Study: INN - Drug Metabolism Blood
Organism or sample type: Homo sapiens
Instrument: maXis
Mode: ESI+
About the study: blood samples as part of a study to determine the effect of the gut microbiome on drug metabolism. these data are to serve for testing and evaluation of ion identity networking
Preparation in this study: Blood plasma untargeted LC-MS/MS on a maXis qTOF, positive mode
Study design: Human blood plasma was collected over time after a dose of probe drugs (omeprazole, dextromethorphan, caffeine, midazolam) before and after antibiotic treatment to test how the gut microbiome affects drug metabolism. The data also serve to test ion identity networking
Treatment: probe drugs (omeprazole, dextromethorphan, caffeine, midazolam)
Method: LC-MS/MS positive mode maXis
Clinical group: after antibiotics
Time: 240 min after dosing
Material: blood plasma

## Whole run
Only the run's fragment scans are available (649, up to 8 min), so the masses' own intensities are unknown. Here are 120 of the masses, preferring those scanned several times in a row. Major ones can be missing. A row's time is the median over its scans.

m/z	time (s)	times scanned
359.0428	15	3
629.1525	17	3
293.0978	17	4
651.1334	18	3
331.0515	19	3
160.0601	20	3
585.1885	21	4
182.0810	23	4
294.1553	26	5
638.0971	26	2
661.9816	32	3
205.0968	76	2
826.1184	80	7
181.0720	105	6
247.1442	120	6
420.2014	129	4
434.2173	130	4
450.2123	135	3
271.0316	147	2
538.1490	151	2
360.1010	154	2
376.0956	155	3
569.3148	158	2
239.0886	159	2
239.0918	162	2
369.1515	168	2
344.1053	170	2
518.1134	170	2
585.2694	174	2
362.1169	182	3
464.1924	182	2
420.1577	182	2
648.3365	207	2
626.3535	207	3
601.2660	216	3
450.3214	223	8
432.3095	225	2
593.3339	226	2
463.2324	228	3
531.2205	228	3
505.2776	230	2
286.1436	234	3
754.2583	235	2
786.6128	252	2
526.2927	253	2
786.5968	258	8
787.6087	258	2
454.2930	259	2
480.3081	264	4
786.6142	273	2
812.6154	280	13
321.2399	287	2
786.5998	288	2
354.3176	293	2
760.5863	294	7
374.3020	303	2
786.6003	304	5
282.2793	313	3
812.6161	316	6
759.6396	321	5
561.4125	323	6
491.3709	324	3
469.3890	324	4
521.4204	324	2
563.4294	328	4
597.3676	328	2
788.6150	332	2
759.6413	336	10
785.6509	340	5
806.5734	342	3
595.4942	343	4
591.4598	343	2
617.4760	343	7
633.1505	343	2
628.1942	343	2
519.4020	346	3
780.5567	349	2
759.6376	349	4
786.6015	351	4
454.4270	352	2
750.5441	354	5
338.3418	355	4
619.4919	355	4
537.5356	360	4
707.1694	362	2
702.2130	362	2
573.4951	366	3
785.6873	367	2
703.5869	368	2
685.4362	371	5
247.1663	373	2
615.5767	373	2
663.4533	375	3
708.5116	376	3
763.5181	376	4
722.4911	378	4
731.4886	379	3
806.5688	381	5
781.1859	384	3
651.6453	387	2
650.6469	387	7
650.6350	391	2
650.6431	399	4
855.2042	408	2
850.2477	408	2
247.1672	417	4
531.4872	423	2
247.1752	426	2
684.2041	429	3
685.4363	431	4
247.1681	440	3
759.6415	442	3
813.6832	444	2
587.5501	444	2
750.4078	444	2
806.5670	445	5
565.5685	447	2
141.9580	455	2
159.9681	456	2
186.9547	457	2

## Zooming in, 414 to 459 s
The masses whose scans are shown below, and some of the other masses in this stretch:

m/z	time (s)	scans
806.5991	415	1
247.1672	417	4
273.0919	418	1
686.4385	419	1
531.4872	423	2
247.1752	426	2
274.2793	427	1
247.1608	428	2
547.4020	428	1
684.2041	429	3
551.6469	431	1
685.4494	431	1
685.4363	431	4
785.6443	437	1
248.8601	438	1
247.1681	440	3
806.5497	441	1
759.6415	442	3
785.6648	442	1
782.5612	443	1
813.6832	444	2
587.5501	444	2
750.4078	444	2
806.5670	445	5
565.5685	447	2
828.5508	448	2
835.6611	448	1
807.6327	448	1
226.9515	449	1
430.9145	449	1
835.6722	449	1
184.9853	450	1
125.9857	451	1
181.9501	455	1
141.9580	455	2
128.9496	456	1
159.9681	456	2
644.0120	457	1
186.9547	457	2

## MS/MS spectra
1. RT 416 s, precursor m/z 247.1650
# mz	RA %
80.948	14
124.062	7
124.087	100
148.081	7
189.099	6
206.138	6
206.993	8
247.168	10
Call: The ion is C12H19N6+. Confidence 0.92.
Annotated peaks:
247.168 precursor
206.138 C10H16N5+ loss of C2H3N
124.087 C6H10N3+ loss of C6H9N3

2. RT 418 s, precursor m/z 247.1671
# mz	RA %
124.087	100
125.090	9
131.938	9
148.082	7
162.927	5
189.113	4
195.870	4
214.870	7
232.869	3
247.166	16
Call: Tentative composition C12H19N6+. A better scan would help confirm this. Confidence 0.90.
Annotated peaks:
247.166 precursor
189.113 C10H13N4+ loss of C2H6N2
124.087 C6H10N3+ loss of C6H9N3

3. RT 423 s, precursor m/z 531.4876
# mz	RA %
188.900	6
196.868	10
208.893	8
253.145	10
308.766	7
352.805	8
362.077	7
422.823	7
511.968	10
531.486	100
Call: The ion is C32H64N2NaO2+. Another ion of the same compound would help confirm this.

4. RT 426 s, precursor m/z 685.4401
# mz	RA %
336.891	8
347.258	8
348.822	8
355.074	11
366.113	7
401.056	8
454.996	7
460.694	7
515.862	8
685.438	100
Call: Reads as siloxane background ion. A better scan would help confirm this. Confidence 0.85.

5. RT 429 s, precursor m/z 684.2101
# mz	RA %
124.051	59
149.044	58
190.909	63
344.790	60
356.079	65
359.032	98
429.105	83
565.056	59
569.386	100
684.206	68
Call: Reads as siloxane background ion. A better scan would help confirm this. Confidence 0.83.

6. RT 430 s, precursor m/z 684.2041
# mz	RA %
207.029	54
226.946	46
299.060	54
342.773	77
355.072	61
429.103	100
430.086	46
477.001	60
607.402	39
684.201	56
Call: Reads as siloxane background ion. A better scan would help confirm this. Confidence 0.93.

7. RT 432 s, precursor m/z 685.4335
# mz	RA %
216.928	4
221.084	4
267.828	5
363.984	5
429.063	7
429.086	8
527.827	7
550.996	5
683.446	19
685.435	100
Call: Reads as siloxane background ion. A better scan would help confirm this. Confidence 0.92.

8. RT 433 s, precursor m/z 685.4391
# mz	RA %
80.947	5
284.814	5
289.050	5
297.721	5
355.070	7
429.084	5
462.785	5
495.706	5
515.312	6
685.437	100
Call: Reads as siloxane background ion. A better scan would help confirm this. Confidence 0.92.

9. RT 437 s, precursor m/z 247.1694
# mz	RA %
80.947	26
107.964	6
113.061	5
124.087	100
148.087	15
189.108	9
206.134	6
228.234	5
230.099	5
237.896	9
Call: Tentative composition C12H19N6+. A better scan would help confirm this. Confidence 0.83.
Annotated peaks:
148.087 C8H10N3+ loss of C4H9N3
124.087 C6H10N3+ loss of C6H9N3

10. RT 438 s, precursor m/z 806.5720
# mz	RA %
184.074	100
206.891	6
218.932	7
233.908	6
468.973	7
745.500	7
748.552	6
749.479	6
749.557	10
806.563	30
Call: Ion C46H81NO8P+, likely [M+H]+ of C46H80NO8P; structure open. Confidence 0.83.

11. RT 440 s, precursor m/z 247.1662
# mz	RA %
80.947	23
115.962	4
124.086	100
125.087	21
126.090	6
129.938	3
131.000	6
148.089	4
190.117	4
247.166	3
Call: The ion is C12H19N6+. Confidence 0.92.
Annotated peaks:
247.166 precursor
148.089 C8H10N3+ loss of C4H9N3
124.086 C6H10N3+ loss of C6H9N3

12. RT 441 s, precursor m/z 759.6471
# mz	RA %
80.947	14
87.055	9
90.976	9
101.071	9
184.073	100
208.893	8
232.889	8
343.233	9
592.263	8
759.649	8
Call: A weak lead: SM 38:1;O2, C43H87N2O6P, [M+H]+. A better scan would help confirm this. Confidence 0.67.
Annotated peaks:
184.073 C5H15NO4P+
101.071 C4H9N2O+
87.055 C3H7N2O+

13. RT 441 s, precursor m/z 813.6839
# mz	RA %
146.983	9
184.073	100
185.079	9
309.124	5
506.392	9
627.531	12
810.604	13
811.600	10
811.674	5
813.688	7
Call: Likely the lipid SM 42:2;O2 (C47H93N2O6P, [M+H]+). Confidence 0.74.
Annotated peaks:
813.688 precursor
506.392 C27H57NO5P+
184.073 C5H15NO4P+
146.983 C4H4O4P+

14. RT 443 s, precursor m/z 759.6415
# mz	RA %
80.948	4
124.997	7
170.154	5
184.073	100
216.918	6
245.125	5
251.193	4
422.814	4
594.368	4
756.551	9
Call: Fragments are those of a sphingomyelin. Mass fits SM 38:1;O2, C43H87N2O6P, as [M+H]+.
Annotated peaks:
245.125 C7H22N2O5P+
184.073 C5H15NO4P+
170.154 C10H20NO+
124.997 C4HN2O3+

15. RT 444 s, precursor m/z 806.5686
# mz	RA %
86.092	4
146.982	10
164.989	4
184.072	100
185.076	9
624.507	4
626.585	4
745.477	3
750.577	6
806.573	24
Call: Ion C46H81NO8P+, likely [M+H]+ of C46H80NO8P; structure open. A better scan would help confirm this. Confidence 0.82.
Annotated peaks:
806.573 precursor
750.577 C44H81NO6P+ loss of C2O2
184.072 C5H15NO4P+

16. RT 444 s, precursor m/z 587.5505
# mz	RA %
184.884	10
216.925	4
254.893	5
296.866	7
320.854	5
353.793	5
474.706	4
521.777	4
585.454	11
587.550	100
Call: The ion is C36H72N2NaO2+. Another ion of the same compound would help confirm this.

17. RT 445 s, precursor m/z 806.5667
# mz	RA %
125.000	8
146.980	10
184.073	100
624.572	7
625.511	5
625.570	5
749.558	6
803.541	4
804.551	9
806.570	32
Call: Ion C46H81NO8P+, likely [M+H]+ of C46H80NO8P; structure open. A better scan would help confirm this. Confidence 0.88.
Annotated peaks:
806.570 precursor
624.572 C42H74NO2+ loss of C4H7O6P
184.073 C5H15NO4P+
125.000 C2H6O4P+

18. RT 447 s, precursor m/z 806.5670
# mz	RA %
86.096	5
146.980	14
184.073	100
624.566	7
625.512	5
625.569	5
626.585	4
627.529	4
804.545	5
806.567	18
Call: Ion C46H81NO8P+, likely [M+H]+ of C46H80NO8P; structure open. A better scan would help confirm this. Confidence 0.88.
Annotated peaks:
806.567 precursor
184.073 C5H15NO4P+
86.096 C5H12N+

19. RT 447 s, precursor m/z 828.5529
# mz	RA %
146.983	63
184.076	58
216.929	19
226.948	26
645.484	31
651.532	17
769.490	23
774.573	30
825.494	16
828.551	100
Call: Comes out with scan 10, and the two masses fit one molecule, C46H80NO8P, as [M+H]+ there and [M+Na]+ here. So this ion is probably C46H80NNaO8P+.

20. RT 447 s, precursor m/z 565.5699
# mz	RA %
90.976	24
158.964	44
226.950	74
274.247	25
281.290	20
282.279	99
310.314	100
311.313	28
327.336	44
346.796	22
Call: The ion is C36H73N2O2+. A better scan would help confirm this.

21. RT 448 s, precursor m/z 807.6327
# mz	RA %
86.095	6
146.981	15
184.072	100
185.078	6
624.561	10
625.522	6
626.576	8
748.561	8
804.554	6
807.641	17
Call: Tentative composition C45H89N2NaO6P+. Confidence 0.65.
Annotated peaks:
807.641 precursor
748.561 C42H80NNaO6P+ loss of C3H9N
86.095 C5H12N+

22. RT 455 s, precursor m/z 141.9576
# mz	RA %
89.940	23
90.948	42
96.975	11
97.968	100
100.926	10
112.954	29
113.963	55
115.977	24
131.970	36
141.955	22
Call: Reads as inorganic or metal-containing ion. Confidence 0.80.

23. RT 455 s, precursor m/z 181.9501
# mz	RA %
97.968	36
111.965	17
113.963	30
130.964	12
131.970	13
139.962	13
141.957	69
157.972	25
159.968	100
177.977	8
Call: Reads as inorganic or metal-containing ion. Confidence 0.80.

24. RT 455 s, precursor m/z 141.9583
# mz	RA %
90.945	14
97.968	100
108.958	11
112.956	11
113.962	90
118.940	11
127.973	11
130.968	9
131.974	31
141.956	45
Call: Reads as inorganic or metal-containing ion. Confidence 0.80.

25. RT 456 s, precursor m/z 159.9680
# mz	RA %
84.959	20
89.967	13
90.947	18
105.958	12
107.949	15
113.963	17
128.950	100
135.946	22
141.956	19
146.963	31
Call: Reads as inorganic or metal-containing ion. A better scan would help confirm this. Confidence 0.76.

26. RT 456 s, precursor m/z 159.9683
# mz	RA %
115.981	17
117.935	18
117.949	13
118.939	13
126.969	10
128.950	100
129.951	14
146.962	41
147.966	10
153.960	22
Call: Reads as inorganic or metal-containing ion. Confidence 0.80.

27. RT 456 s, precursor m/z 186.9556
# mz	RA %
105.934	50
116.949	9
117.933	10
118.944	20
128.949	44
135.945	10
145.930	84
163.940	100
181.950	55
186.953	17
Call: Reads as inorganic or metal-containing ion. Confidence 0.80.

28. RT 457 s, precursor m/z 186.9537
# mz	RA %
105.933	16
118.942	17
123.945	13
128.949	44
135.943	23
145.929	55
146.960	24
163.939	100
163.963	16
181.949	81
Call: Reads as inorganic or metal-containing ion. Confidence 0.80.

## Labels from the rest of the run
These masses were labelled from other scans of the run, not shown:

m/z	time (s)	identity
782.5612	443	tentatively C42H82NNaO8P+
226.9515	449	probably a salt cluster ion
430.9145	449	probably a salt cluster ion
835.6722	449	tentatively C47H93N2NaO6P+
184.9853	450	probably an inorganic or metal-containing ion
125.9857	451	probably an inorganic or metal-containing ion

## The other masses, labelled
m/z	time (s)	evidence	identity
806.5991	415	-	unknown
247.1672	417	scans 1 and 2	C12H19N6+
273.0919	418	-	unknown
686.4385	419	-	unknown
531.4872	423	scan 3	probably C32H64N2NaO2+
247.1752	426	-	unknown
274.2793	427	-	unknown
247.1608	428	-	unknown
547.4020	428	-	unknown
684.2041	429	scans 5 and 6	probably a siloxane background ion
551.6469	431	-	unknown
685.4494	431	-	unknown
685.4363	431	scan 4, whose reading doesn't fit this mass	unknown
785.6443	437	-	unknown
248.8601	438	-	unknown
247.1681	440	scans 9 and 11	tentatively C12H19N6+
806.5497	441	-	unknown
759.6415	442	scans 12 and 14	SM 38:1;O2, C43H87N2O6P [M+H]+
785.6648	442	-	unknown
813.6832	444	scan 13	likely SM 42:2;O2, C47H93N2O6P [M+H]+
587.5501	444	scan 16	probably C36H72N2NaO2+
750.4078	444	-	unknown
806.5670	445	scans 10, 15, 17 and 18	probably C46H80NO8P [M+H]+
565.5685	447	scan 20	probably C36H73N2O2+
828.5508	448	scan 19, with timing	probably [M+Na]+ of the molecule that gives 806.5670 (C46H80NO8P)
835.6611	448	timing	probably [M+Na]+ of the molecule that gives 813.6832 (likely SM 42:2;O2)
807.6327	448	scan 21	tentatively C45H89N2NaO6P+
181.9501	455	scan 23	probably an inorganic or metal-containing ion
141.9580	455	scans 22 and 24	probably an inorganic or metal-containing ion
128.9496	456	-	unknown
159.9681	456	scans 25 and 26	probably an inorganic or metal-containing ion
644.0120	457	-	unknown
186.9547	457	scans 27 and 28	probably an inorganic or metal-containing ion

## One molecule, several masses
- At 444 s, 2 masses probably come from one molecule, likely SM 42:2;O2 (C47H93N2O6P): 813.6832 [M+H]+ and 835.6611 [M+Na]+.
- At 445 s, 2 masses probably come from one molecule, C46H80NO8P: 806.5670 [M+H]+ and 828.5508 [M+Na]+.